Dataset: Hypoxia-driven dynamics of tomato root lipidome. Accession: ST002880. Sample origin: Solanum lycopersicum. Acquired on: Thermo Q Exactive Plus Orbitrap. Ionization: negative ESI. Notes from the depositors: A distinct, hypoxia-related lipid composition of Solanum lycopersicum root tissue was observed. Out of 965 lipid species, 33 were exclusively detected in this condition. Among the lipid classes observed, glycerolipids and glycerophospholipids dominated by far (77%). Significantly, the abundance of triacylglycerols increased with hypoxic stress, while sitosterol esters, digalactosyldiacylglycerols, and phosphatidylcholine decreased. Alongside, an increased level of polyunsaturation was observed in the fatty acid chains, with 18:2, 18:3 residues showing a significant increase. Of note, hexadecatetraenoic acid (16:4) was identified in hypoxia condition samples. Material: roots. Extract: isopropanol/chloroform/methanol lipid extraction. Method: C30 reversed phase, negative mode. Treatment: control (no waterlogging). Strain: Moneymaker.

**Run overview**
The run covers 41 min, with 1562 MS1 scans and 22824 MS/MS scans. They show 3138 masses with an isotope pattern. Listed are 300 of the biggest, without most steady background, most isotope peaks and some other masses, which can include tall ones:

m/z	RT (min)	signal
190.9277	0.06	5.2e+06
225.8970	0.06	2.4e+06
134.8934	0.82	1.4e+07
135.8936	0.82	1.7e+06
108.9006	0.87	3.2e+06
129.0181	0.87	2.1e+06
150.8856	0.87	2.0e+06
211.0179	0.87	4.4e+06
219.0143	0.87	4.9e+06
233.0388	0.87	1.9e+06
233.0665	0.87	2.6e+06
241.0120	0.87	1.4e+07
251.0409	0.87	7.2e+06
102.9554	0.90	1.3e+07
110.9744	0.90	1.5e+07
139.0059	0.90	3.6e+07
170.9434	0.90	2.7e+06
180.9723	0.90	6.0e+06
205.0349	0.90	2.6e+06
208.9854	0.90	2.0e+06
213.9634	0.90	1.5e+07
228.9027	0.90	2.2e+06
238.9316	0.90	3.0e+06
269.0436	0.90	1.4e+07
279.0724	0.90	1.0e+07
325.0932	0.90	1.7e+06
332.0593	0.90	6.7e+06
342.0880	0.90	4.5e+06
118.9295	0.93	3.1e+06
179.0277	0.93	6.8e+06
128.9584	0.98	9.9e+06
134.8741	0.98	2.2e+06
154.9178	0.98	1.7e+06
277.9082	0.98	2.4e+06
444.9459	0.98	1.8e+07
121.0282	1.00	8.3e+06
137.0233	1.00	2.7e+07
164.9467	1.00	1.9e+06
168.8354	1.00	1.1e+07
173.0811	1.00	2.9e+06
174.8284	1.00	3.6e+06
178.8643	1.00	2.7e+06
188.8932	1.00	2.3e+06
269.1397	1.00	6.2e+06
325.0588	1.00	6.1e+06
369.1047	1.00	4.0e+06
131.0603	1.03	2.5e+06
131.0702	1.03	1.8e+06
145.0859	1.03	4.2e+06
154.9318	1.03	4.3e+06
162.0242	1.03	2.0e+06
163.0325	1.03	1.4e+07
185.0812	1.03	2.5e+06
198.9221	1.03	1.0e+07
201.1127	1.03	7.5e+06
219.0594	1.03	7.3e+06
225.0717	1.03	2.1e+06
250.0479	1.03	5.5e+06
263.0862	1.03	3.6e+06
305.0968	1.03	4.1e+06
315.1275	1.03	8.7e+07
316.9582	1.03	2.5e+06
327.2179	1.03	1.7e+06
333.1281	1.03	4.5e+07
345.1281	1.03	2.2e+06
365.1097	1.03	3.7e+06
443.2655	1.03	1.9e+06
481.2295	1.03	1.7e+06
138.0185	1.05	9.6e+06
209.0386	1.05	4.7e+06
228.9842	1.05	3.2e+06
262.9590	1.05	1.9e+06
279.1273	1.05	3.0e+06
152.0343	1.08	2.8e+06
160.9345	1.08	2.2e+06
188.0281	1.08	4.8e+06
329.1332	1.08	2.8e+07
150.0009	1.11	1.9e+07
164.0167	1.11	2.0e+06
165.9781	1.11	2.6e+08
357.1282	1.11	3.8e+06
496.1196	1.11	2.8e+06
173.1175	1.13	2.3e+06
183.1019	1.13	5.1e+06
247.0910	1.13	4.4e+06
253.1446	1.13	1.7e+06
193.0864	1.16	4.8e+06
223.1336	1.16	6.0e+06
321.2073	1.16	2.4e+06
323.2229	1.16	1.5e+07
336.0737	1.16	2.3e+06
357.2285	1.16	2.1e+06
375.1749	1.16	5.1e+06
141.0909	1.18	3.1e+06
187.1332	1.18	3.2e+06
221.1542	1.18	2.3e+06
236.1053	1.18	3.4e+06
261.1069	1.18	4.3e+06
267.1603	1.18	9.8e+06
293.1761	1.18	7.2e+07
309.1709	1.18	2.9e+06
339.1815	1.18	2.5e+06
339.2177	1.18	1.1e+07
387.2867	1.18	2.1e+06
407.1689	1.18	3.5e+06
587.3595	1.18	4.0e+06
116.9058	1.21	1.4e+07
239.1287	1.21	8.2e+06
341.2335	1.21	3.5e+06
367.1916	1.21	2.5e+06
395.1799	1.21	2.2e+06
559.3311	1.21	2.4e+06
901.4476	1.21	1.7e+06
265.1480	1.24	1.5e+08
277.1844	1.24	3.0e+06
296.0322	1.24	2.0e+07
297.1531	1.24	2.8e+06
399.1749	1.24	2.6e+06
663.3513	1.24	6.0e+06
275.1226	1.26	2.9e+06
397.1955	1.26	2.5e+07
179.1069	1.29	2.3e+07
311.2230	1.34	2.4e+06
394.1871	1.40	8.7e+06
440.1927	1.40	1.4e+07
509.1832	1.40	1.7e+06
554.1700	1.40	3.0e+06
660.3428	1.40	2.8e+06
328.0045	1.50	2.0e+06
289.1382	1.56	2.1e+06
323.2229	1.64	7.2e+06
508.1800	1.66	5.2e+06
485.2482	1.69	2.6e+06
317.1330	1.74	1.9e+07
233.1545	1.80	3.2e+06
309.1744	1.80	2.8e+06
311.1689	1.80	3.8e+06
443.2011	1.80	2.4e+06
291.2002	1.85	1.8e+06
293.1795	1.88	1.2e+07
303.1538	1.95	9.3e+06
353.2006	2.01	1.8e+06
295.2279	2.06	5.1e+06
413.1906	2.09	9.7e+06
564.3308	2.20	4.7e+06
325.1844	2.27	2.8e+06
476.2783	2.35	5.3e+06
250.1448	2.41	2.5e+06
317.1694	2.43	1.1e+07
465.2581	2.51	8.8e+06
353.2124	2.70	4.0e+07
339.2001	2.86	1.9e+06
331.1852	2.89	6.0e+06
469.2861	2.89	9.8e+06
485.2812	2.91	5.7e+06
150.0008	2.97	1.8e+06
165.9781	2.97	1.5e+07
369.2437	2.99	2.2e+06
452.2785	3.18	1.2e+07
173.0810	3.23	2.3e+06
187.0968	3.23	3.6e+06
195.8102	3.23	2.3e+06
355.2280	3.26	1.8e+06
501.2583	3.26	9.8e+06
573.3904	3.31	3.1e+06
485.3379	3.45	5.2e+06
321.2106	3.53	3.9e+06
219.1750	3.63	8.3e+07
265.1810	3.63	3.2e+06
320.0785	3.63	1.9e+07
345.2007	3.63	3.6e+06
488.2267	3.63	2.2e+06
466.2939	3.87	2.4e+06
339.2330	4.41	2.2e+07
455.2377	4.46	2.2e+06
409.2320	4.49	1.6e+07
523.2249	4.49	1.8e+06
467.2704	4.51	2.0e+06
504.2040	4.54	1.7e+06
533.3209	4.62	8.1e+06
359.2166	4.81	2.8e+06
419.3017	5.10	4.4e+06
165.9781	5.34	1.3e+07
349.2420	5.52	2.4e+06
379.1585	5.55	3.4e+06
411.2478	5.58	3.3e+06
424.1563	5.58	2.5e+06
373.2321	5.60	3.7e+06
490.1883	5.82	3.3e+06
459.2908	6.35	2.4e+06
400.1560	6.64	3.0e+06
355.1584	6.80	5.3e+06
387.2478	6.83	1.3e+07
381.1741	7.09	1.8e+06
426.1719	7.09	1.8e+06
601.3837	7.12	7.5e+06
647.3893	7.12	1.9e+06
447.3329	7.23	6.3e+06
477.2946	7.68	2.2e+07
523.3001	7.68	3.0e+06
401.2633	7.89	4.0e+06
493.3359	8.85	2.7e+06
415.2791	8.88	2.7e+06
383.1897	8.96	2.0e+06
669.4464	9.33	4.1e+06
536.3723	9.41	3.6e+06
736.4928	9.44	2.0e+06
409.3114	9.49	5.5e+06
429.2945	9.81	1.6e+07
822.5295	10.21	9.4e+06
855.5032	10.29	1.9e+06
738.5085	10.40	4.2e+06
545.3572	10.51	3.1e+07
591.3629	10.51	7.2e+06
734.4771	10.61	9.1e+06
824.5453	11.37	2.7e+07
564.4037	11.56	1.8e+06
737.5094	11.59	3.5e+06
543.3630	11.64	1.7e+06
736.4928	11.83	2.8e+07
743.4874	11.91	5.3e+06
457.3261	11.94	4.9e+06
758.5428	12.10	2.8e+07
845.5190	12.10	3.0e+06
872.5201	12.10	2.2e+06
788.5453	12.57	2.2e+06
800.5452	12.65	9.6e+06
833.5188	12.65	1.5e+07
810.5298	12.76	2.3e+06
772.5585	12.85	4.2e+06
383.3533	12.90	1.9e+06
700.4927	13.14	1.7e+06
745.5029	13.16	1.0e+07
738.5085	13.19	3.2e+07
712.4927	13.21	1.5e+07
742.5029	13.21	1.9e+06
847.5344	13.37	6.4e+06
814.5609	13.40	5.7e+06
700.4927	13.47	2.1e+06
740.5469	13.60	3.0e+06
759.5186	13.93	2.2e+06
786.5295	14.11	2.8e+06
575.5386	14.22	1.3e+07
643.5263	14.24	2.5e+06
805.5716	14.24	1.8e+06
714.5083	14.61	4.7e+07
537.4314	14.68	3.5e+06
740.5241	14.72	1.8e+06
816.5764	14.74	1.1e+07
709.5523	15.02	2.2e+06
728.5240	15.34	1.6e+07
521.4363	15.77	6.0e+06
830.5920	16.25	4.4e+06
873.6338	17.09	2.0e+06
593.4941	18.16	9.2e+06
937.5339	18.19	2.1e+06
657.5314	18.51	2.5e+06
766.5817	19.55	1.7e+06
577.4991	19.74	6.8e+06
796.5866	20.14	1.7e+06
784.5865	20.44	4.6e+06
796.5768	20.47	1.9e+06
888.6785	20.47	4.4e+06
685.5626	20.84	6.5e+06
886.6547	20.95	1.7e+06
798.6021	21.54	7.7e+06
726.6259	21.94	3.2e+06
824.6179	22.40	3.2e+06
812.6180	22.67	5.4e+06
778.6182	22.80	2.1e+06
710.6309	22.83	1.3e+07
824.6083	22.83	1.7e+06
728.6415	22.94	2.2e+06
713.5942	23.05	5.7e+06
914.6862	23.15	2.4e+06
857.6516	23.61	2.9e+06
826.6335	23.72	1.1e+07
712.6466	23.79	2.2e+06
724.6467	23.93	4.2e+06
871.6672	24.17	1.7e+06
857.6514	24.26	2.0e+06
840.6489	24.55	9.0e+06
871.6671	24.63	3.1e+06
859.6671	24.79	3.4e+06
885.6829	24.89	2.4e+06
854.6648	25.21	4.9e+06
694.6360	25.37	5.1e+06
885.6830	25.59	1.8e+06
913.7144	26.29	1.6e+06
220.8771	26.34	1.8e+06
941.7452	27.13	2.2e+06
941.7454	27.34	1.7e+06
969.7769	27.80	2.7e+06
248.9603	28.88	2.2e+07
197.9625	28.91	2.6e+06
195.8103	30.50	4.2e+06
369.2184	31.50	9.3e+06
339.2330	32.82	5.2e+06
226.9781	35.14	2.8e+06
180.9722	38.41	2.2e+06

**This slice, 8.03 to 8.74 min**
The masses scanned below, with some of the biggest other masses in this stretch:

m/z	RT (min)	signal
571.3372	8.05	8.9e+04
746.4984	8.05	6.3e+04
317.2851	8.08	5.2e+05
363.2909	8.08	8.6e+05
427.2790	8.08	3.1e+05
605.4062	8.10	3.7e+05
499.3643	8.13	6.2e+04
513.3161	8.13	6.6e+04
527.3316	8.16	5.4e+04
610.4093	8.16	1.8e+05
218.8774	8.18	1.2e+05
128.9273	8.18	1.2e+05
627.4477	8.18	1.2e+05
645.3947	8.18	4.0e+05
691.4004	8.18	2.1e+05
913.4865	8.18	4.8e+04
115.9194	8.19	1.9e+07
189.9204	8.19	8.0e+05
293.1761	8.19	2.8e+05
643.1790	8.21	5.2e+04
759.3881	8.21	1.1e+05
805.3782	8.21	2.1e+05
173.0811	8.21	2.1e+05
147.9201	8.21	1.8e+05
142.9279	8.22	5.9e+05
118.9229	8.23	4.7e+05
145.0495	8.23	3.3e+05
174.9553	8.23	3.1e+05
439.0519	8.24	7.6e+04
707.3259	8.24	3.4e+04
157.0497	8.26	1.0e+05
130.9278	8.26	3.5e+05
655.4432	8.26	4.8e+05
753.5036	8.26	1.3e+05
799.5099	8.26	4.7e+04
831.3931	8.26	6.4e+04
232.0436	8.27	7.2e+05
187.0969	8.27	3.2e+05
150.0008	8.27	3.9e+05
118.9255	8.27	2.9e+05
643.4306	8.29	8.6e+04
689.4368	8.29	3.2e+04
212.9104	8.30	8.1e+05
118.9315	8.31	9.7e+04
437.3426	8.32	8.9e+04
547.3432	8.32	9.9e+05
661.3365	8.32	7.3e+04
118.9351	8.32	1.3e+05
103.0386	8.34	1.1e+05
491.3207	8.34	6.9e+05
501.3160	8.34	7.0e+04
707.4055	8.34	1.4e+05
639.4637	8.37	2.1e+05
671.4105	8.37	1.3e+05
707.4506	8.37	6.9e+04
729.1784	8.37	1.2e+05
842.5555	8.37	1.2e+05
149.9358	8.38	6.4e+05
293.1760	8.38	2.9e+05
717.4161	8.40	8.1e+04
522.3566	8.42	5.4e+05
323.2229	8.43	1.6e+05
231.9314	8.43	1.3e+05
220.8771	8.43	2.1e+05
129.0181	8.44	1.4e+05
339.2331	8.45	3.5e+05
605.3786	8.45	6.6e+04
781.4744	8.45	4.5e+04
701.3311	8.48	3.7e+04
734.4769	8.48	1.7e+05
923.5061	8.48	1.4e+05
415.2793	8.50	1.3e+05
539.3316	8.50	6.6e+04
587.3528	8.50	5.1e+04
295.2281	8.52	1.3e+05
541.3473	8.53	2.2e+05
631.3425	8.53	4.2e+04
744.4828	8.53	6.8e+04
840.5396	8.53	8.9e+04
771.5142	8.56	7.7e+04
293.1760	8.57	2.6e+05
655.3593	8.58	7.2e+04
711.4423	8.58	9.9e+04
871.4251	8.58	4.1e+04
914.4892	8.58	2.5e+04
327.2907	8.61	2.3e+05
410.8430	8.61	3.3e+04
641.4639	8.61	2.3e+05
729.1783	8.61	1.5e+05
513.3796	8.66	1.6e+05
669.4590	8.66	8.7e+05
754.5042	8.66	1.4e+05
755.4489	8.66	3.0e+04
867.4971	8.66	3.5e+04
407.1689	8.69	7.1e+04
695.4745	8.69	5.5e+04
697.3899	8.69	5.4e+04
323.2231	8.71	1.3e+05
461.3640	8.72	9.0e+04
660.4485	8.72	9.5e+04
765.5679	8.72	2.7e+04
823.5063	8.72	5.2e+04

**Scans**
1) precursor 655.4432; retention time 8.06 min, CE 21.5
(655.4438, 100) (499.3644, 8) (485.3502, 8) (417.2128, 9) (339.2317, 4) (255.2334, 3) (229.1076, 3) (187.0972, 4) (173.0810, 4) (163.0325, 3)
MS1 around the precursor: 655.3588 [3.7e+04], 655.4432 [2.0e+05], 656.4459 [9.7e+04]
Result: Tentative composition C36H63O10-.
Assigned peaks: m/z 173.0810 C8H13O4-; m/z 187.0972 C9H15O4-; m/z 229.1076 C11H17O5-; m/z 255.2334 C16H31O2-; m/z 417.2128 C20H33O9-; m/z 499.3644 C28H51O7-; m/z 655.4438 C36H63O10- (precursor)

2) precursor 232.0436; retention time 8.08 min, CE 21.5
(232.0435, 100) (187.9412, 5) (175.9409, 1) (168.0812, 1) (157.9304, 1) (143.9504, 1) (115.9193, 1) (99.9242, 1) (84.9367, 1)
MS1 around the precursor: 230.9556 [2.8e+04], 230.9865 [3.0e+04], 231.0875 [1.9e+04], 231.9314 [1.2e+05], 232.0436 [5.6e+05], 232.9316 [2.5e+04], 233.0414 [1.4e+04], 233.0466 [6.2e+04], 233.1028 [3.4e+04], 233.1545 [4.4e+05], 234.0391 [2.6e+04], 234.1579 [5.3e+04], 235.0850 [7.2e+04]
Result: Reads as inorganic or metal-containing ion.

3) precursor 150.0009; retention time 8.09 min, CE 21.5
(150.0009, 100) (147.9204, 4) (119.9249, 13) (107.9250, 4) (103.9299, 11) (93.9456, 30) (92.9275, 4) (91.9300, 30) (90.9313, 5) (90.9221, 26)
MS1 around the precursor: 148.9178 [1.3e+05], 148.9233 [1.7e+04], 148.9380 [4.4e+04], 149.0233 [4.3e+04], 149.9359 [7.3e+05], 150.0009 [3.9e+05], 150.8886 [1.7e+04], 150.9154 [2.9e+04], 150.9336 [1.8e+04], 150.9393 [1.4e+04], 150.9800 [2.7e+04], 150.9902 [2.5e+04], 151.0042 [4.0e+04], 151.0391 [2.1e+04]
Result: Reads as inorganic or metal-containing ion. The spectrum may be mixed.

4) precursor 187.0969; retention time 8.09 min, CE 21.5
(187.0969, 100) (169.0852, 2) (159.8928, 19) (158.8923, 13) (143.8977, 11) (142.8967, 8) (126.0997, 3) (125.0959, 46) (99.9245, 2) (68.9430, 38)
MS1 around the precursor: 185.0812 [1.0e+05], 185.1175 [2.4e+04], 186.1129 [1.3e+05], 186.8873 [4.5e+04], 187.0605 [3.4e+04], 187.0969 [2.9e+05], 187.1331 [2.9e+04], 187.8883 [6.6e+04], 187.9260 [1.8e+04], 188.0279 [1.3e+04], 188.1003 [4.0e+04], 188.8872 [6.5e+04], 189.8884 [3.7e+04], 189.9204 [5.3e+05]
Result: Reads as inorganic or metal-containing ion. This scan alone may not settle the call.

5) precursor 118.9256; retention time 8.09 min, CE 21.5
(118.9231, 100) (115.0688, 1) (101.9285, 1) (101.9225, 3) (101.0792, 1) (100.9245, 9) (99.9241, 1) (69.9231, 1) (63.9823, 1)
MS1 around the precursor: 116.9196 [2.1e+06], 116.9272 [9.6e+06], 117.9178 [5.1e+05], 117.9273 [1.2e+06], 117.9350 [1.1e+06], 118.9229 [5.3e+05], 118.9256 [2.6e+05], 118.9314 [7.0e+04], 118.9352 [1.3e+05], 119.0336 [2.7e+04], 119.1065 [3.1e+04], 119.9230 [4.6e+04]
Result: Reads as inorganic or metal-containing ion. The spectrum may be mixed.

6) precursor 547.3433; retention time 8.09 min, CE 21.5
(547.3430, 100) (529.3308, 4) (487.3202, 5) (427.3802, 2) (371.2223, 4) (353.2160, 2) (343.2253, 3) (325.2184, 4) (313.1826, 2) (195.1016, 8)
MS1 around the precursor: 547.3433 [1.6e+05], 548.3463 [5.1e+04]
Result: Composition C35H47O5-; not identified further. This scan alone may not settle the call.

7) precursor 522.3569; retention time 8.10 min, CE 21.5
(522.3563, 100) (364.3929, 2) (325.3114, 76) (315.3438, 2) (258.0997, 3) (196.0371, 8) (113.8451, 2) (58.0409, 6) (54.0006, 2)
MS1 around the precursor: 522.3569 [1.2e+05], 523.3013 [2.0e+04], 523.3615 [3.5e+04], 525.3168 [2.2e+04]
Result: LPE 21:0, C26H54NO7P, [M-H]-; lysophosphatidylethanolamine by its class-specific fragments.
Assigned peaks: m/z 196.0371 C5H11NO5P-; m/z 325.3114 C21H41O2-; m/z 522.3563 C26H53NO7P- (precursor)

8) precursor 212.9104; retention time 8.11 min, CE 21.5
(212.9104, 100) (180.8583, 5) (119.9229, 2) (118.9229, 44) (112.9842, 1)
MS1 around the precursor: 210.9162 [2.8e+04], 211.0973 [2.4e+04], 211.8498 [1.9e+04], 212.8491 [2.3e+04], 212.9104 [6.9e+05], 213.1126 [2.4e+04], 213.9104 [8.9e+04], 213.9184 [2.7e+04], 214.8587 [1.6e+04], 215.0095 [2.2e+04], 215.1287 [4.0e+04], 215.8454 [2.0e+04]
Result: Reads as inorganic or metal-containing ion.

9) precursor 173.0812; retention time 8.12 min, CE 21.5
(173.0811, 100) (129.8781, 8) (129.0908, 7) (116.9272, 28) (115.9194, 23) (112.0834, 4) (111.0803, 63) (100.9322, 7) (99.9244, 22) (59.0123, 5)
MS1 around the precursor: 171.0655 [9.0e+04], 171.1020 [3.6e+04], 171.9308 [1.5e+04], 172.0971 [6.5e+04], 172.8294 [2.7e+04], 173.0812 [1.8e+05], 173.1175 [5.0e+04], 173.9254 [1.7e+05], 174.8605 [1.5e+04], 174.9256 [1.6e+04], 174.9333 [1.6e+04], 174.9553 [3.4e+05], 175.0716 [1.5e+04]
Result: Reads as inorganic or metal-containing ion. This scan alone may not settle the call.

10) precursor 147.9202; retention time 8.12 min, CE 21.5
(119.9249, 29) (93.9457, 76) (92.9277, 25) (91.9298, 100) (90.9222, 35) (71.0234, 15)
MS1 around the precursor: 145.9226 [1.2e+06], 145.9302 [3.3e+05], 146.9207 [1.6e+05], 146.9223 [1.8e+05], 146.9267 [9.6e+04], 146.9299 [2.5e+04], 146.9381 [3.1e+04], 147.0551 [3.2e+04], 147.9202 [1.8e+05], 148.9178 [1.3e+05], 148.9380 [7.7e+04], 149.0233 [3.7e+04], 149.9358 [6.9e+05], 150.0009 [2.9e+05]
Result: Reads as inorganic or metal-containing ion.

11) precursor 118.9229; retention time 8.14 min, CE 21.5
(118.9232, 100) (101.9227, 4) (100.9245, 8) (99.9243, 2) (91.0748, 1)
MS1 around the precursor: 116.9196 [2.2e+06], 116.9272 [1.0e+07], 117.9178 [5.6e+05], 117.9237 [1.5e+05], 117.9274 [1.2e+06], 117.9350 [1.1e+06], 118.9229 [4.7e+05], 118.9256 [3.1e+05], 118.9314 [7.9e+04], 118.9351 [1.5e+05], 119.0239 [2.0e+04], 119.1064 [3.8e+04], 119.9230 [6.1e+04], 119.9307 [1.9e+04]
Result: Reads as inorganic or metal-containing ion. The spectrum may be mixed.

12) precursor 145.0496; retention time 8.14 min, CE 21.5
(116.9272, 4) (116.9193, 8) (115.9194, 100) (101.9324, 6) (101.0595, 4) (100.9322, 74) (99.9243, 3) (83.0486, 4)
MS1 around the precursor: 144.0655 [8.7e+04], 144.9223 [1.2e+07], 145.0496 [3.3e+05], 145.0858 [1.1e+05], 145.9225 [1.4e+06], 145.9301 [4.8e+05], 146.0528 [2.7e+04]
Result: Reads as inorganic or metal-containing ion. The spectrum may be mixed.

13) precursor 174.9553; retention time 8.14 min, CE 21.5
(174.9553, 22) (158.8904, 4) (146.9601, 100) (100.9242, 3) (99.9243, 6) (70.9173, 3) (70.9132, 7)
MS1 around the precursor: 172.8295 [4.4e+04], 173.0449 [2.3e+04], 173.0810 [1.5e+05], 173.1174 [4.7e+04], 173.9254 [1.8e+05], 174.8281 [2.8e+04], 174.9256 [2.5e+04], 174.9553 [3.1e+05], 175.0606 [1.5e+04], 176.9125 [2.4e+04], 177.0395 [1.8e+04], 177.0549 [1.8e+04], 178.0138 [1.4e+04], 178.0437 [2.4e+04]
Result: Reads as inorganic or metal-containing ion.

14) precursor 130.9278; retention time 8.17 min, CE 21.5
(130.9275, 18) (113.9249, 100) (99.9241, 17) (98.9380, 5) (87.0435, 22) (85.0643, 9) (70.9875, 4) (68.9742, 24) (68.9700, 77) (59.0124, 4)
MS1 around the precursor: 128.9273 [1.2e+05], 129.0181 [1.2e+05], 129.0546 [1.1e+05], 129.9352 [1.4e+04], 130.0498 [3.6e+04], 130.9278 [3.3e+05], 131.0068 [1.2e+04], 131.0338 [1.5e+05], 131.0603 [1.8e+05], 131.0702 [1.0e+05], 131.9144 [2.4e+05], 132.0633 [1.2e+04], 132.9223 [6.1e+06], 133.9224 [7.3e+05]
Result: Reads as inorganic or metal-containing ion. The spectrum may be mixed.

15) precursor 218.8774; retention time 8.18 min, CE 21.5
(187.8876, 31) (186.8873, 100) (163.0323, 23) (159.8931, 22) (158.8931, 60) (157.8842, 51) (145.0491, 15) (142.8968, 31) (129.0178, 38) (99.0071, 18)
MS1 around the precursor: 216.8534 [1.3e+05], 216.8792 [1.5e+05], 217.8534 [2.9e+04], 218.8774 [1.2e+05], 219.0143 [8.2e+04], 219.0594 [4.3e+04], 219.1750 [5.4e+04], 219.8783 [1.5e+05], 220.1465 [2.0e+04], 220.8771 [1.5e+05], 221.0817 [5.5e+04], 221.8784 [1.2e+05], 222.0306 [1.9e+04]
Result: Reads as inorganic or metal-containing ion. The spectrum may be mixed.

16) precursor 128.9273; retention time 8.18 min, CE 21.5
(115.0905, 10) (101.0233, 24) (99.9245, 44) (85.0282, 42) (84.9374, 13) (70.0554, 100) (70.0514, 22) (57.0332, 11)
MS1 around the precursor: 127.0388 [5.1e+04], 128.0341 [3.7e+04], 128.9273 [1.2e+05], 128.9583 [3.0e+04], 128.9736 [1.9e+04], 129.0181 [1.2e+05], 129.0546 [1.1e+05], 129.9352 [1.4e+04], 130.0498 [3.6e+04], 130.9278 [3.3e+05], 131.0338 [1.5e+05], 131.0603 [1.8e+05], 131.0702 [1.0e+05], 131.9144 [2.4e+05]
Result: Reads as inorganic or metal-containing ion. This scan alone may not settle the call. The spectrum may be mixed.

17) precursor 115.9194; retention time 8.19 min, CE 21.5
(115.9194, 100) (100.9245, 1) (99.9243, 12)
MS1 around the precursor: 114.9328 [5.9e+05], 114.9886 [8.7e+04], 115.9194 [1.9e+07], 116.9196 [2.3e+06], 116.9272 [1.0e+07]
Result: Reads as inorganic or metal-containing ion. This scan alone may not settle the call.

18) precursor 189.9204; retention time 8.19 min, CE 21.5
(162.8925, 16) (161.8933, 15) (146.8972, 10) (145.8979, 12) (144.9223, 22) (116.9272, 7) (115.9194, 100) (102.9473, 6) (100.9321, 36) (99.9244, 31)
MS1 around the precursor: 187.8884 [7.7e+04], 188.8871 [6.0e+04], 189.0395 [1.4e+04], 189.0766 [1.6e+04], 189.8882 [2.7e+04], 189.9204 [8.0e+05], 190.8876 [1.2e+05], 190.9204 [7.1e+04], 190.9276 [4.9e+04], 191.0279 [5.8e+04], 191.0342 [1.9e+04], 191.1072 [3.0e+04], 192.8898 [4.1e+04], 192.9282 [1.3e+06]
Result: Reads as inorganic or metal-containing ion.

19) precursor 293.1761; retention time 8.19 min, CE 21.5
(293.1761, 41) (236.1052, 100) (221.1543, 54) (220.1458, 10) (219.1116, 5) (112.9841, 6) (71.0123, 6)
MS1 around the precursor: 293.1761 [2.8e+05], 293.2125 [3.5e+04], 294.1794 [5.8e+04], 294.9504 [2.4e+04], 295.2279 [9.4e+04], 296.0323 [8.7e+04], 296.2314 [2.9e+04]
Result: Likely formula C17H26O4 ([M-H]-, ion C17H25O4-).
Assigned peaks: m/z 221.1543 C14H21O2- (loss of C3H4O2); m/z 236.1052 C13H16O4-•; m/z 293.1761 C17H25O4- (precursor)
Chance of each structure for C17H26O4 [M-H]-: CC(C)(C)C1=CC(O)(CCC(=O)O)C=C(C(C)(C)C)C1=O: 0.37; CCOC(=O)C1=CC(O)(C(C)(C)C)C(=O)C(C(C)(C)C)=C1: 0.04; (3,5-ditert-butyl-4-hydroxyphenyl) 3-hydroxypropanoate, CC(C)(C)c1cc(OC(=O)CCO)cc(C(C)(C)C)c1O: 0.04; something else: 0.55

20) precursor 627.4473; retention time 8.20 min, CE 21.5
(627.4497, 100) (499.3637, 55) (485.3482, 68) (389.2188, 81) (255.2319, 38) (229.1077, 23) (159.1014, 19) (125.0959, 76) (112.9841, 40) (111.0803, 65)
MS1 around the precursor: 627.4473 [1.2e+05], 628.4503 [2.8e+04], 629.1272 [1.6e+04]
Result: Tentative composition C35H63O9-.

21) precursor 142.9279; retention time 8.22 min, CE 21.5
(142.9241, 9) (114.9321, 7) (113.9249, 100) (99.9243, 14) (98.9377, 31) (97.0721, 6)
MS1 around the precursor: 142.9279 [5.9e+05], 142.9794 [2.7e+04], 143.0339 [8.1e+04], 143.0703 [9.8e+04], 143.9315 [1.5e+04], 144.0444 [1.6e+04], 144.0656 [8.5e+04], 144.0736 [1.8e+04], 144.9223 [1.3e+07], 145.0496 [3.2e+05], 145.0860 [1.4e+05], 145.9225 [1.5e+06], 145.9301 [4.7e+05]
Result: Reads as inorganic or metal-containing ion.

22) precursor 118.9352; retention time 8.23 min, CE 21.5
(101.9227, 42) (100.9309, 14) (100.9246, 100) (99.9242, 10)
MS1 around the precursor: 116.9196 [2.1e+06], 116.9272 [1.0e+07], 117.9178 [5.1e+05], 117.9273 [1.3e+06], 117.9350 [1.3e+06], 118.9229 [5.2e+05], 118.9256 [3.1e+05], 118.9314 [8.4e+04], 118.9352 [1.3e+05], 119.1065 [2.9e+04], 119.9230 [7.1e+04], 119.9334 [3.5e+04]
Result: Reads as inorganic or metal-containing ion. This scan alone may not settle the call. The spectrum may be mixed.

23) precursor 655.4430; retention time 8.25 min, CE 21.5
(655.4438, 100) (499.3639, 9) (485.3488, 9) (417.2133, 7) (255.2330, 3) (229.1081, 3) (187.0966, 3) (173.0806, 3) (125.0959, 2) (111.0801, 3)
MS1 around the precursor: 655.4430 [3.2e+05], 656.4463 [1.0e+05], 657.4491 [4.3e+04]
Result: Tentative composition C36H63O10-.
Assigned peaks: m/z 187.0966 C9H15O4-; m/z 229.1081 C11H17O5-; m/z 255.2330 C16H31O2-; m/z 417.2133 C20H33O9-; m/z 485.3488 C27H49O7-; m/z 499.3639 C28H51O7-; m/z 655.4438 C36H63O10- (precursor)

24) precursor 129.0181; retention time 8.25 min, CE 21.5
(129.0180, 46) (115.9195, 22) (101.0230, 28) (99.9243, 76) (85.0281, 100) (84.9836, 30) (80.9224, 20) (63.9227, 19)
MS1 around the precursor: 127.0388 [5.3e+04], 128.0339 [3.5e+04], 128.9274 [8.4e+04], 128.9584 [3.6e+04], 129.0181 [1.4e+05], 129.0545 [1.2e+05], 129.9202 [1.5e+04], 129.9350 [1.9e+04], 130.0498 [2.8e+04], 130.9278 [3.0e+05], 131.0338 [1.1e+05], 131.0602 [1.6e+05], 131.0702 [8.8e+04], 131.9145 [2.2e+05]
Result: Reads as inorganic or metal-containing ion. The spectrum may be mixed.

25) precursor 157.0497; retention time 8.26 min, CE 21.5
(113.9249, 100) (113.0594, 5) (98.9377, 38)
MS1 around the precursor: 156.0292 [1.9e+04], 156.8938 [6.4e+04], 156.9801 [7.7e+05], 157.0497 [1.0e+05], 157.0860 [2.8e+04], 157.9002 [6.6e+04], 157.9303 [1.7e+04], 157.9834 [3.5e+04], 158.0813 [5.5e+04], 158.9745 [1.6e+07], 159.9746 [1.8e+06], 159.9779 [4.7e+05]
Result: Reads as inorganic or metal-containing ion. The spectrum may be mixed.

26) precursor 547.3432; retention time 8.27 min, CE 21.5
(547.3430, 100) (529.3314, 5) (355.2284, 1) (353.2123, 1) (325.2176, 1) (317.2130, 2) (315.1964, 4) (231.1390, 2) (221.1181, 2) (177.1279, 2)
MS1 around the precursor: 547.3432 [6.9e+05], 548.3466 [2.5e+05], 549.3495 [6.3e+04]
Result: Likely formula C35H48O5 ([M-H]-, ion C35H47O5-).
Assigned peaks: m/z 177.1279 C12H17O-; m/z 221.1181 C13H17O3-; m/z 231.1390 C15H19O2-; m/z 315.1964 C20H27O3-; m/z 317.2130 C20H29O3-; m/z 325.2176 C22H29O2-; m/z 353.2123 C23H29O3-; m/z 355.2284 C23H31O3-; m/z 529.3314 C35H45O4- (loss of H2O); m/z 547.3430 C35H47O5- (precursor)

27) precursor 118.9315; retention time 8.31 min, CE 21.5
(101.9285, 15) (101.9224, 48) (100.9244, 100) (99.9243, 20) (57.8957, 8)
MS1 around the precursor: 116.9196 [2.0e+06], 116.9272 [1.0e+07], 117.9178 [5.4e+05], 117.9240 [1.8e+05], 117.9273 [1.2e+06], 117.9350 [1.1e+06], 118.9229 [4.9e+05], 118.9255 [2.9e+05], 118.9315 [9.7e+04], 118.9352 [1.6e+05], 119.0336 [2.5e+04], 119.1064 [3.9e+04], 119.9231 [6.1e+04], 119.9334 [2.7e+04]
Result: Reads as inorganic or metal-containing ion. The spectrum may be mixed.

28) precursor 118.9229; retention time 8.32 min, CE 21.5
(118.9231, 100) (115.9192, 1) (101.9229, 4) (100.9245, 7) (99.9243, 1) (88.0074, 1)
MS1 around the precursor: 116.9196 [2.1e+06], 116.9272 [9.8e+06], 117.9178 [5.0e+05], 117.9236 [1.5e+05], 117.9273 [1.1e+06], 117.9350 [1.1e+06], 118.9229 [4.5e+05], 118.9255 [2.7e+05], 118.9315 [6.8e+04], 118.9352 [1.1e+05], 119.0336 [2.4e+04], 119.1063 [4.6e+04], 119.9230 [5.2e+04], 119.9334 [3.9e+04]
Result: Reads as inorganic or metal-containing ion. The spectrum may be mixed.

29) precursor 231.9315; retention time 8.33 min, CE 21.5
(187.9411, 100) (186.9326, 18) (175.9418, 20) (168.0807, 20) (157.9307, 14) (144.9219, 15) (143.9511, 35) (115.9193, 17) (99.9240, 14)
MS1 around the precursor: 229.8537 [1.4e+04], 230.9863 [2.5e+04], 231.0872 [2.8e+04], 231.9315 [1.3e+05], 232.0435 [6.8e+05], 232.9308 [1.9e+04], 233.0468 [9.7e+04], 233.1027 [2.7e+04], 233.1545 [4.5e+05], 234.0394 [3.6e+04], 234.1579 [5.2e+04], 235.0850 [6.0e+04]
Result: Reads as inorganic or metal-containing ion. The spectrum may be mixed.

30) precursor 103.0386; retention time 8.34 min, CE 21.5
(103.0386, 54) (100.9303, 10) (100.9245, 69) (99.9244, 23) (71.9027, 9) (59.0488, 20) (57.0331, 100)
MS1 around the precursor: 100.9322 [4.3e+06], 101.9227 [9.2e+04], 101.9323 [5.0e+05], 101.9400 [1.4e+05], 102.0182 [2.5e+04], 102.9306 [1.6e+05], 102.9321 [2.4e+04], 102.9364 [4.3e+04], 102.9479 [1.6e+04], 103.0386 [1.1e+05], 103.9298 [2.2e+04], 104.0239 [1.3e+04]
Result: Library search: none. Formula: undetermined. Precursor loses CH2O2 to 57.0331. The spectrum may be mixed.

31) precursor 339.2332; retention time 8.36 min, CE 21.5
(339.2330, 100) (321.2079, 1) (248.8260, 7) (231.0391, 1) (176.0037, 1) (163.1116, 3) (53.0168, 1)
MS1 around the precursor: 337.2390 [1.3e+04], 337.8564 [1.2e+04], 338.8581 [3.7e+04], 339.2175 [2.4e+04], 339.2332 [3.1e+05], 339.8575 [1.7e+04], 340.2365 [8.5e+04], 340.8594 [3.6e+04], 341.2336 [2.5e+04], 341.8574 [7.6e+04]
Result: Composition C23H31O2-; not identified further.

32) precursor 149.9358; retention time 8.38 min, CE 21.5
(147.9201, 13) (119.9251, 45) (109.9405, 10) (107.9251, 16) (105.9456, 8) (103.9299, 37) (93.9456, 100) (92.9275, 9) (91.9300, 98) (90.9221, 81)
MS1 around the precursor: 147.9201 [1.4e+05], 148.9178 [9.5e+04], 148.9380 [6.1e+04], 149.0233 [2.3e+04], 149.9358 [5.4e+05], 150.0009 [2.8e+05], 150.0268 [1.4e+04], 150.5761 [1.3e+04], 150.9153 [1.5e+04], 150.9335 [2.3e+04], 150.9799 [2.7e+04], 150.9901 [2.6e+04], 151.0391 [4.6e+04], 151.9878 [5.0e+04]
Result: Reads as inorganic or metal-containing ion.

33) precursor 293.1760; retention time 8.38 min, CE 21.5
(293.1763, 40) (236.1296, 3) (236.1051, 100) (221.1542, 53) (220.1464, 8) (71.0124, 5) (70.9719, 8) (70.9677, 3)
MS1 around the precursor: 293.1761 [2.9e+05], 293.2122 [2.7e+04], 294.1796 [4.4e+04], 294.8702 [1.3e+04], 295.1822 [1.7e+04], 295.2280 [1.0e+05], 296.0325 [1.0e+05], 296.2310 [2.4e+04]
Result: Likely formula C17H26O4 ([M-H]-, ion C17H25O4-).
Assigned peaks: m/z 221.1542 C14H21O2- (loss of C3H4O2); m/z 236.1051 C13H16O4-•; m/z 293.1763 C17H25O4- (precursor)
Chance of each structure for C17H26O4 [M-H]-: CC(C)(C)C1=CC(O)(CCC(=O)O)C=C(C(C)(C)C)C1=O: 0.36; CCOC(=O)C1=CC(O)(C(C)(C)C)C(=O)C(C(C)(C)C)=C1: 0.04; (3,5-ditert-butyl-4-hydroxyphenyl) 3-hydroxypropanoate, CC(C)(C)c1cc(OC(=O)CCO)cc(C(C)(C)C)c1O: 0.04; something else: 0.56

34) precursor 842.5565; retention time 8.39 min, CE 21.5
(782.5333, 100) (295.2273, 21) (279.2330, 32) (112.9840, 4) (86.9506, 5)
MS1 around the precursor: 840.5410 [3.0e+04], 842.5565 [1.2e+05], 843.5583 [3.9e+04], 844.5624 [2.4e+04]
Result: Likely formula C44H80NO9P ([M+HCOO]-, ion C45H81NO11P-). Class: Glycerophospholipids.
Assigned peaks: m/z 279.2330 C18H31O2-; m/z 295.2273 C18H31O3-; m/z 782.5333 C43H77NO9P- (loss of C2H4O2)

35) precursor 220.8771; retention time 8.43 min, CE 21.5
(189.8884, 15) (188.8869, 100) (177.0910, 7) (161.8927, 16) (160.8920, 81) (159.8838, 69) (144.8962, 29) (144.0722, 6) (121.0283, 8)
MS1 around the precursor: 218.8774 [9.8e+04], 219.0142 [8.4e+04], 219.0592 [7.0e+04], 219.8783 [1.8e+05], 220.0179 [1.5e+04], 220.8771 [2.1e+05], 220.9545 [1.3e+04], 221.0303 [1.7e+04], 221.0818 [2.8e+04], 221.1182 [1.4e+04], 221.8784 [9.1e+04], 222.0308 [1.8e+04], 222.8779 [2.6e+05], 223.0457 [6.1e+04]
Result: Reads as inorganic or metal-containing ion.

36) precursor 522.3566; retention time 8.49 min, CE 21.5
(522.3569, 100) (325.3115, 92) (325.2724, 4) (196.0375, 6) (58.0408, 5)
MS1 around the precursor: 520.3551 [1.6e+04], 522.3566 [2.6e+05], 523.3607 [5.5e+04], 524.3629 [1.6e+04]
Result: LPE 21:0, C26H54NO7P, [M-H]-; lysophosphatidylethanolamine by its class-specific fragments.
Assigned peaks: m/z 196.0375 C5H11NO5P-; m/z 325.3115 C21H41O2-; m/z 522.3569 C26H53NO7P- (precursor)

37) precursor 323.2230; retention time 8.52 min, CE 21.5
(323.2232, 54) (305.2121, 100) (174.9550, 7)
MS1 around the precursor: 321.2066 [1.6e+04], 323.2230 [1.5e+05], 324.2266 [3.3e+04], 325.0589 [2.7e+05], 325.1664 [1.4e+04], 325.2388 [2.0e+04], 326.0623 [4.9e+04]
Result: Composition C19H31O4-; not identified further. This scan alone may not settle the call.
Assigned peaks: m/z 305.2121 C19H29O3- (loss of H2O); m/z 323.2232 C19H31O4- (precursor)

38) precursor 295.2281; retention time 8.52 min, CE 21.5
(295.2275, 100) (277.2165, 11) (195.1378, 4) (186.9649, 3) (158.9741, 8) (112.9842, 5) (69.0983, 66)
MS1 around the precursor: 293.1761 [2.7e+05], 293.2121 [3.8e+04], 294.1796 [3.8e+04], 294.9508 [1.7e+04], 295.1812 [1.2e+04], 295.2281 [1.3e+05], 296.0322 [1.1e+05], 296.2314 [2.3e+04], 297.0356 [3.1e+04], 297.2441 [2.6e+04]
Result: Tentative composition C18H31O3-.

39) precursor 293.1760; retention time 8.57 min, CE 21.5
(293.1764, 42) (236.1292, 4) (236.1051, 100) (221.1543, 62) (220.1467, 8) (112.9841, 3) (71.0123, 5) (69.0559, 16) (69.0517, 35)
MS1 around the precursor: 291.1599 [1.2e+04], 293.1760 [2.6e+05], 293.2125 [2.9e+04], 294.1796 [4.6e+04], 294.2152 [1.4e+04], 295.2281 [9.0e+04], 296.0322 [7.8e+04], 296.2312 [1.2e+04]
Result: Likely formula C17H26O4 ([M-H]-, ion C17H25O4-).
Assigned peaks: m/z 221.1543 C14H21O2- (loss of C3H4O2); m/z 236.1051 C13H16O4-•; m/z 293.1764 C17H25O4- (precursor)
Chance of each structure for C17H26O4 [M-H]-: CC(C)(C)C1=CC(O)(CCC(=O)O)C=C(C(C)(C)C)C1=O: 0.36; CCOC(=O)C1=CC(O)(C(C)(C)C)C(=O)C(C(C)(C)C)=C1: 0.04; (3,5-ditert-butyl-4-hydroxyphenyl) 3-hydroxypropanoate, CC(C)(C)c1cc(OC(=O)CCO)cc(C(C)(C)C)c1O: 0.04; something else: 0.56

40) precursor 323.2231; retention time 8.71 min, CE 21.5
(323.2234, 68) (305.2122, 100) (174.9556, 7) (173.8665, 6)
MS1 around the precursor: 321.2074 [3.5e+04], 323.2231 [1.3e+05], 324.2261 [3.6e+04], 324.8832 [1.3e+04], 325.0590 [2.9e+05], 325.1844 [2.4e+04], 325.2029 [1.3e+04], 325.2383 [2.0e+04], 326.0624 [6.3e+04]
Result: Composition C19H31O4-; not identified further.
Assigned peaks: m/z 305.2122 C19H29O3- (loss of H2O); m/z 323.2234 C19H31O4- (precursor)

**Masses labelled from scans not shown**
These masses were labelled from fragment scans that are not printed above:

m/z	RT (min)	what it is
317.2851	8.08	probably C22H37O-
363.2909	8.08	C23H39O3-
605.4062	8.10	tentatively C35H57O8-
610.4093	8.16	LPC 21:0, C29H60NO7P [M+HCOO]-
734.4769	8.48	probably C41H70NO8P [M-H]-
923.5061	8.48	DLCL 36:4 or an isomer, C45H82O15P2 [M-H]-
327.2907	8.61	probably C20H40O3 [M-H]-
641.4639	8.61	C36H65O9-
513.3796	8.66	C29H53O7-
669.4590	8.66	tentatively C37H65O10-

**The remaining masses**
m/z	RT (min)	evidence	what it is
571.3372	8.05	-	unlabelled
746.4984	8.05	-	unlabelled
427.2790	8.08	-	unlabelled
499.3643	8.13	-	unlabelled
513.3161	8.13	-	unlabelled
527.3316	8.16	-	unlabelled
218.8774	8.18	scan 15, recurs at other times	probably an inorganic or metal-containing ion (perhaps background, or a peak's tail)
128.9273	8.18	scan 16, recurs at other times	probably an inorganic or metal-containing ion (perhaps background, or a peak's tail)
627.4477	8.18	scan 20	tentatively C35H63O9-
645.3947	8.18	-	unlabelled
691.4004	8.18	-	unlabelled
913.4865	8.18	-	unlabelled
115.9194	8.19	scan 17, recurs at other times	probably an inorganic or metal-containing ion (perhaps background, or a peak's tail)
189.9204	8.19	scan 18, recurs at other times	probably an inorganic or metal-containing ion (perhaps background, or a peak's tail)
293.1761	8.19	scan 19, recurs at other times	probably C17H26O4 [M-H]- (perhaps background, or a peak's tail)
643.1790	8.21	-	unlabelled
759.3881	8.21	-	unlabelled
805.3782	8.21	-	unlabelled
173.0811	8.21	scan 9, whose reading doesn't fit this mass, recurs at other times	unlabelled (perhaps background, or a peak's tail)
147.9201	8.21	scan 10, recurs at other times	probably an inorganic or metal-containing ion (perhaps background, or a peak's tail)
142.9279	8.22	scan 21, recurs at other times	probably an inorganic or metal-containing ion (perhaps background, or a peak's tail)
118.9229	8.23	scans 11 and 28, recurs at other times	probably an inorganic or metal-containing ion (perhaps background, or a peak's tail)
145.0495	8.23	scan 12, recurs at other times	probably an inorganic or metal-containing ion (perhaps background, or a peak's tail)
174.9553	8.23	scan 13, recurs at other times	probably an inorganic or metal-containing ion (perhaps background, or a peak's tail)
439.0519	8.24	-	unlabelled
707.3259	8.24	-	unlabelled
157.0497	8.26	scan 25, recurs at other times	probably an inorganic or metal-containing ion (perhaps background, or a peak's tail)
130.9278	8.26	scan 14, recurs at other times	probably an inorganic or metal-containing ion (perhaps background, or a peak's tail)
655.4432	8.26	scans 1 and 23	tentatively C36H63O10-
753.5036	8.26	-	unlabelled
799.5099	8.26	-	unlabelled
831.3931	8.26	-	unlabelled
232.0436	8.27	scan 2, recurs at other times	probably an inorganic or metal-containing ion (perhaps background, or a peak's tail)
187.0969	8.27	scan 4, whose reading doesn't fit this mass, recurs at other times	unlabelled (perhaps background, or a peak's tail)
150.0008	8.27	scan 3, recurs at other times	probably an inorganic or metal-containing ion (perhaps background, or a peak's tail)
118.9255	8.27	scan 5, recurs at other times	probably an inorganic or metal-containing ion (perhaps background, or a peak's tail)
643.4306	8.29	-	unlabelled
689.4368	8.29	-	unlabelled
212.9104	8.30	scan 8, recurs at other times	probably an inorganic or metal-containing ion (perhaps background, or a peak's tail)
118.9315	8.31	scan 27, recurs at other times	probably an inorganic or metal-containing ion (perhaps background, or a peak's tail)
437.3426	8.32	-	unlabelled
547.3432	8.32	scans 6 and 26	probably C35H48O5 [M-H]-
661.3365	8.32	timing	probably [M+CF3COO]- of the molecule that gives 547.3432 (C35H48O5)
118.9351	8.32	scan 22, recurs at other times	probably an inorganic or metal-containing ion (perhaps background, or a peak's tail)
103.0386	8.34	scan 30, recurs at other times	unlabelled (perhaps background, or a peak's tail)
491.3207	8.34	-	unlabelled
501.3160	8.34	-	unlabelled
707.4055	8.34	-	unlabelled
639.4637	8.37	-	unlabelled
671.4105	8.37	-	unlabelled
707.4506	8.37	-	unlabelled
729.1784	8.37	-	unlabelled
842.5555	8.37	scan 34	probably C44H80NO9P [M+HCOO]-
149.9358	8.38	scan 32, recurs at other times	probably an inorganic or metal-containing ion (perhaps background, or a peak's tail)
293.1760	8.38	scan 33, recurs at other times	probably C17H26O4 [M-H]- (perhaps background, or a peak's tail)
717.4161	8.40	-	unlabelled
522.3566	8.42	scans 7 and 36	LPE 21:0, C26H54NO7P [M-H]-
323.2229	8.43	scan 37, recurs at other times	probably C19H31O4- (perhaps background, or a peak's tail)
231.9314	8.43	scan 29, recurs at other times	probably an inorganic or metal-containing ion (perhaps background, or a peak's tail)
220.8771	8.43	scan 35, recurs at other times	probably an inorganic or metal-containing ion (perhaps background, or a peak's tail)
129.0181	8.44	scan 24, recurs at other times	probably an inorganic or metal-containing ion (perhaps background, or a peak's tail)
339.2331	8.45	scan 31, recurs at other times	probably C23H31O2- (perhaps background, or a peak's tail)
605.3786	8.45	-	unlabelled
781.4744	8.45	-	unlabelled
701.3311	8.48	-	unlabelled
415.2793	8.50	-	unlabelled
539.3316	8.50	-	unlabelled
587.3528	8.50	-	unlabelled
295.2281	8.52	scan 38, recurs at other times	tentatively C18H31O3- (perhaps background, or a peak's tail)
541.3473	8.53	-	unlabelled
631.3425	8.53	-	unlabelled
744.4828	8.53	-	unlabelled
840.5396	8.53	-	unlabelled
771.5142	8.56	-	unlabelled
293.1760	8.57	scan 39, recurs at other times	probably C17H26O4 [M-H]- (perhaps background, or a peak's tail)
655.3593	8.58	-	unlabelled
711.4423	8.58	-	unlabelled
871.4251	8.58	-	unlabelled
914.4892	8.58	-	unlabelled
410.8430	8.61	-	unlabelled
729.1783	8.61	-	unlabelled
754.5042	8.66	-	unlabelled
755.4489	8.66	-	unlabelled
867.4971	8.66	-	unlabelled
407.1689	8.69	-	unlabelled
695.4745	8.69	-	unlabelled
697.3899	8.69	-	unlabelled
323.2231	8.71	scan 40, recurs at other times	C19H31O4- (perhaps background, or a peak's tail)
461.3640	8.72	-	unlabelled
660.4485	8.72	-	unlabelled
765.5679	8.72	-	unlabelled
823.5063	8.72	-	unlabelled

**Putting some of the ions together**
- At 8.32 min, 2 masses probably come from one molecule, C35H48O5: 547.3432 [M-H]- and 661.3365 [M+CF3COO]-.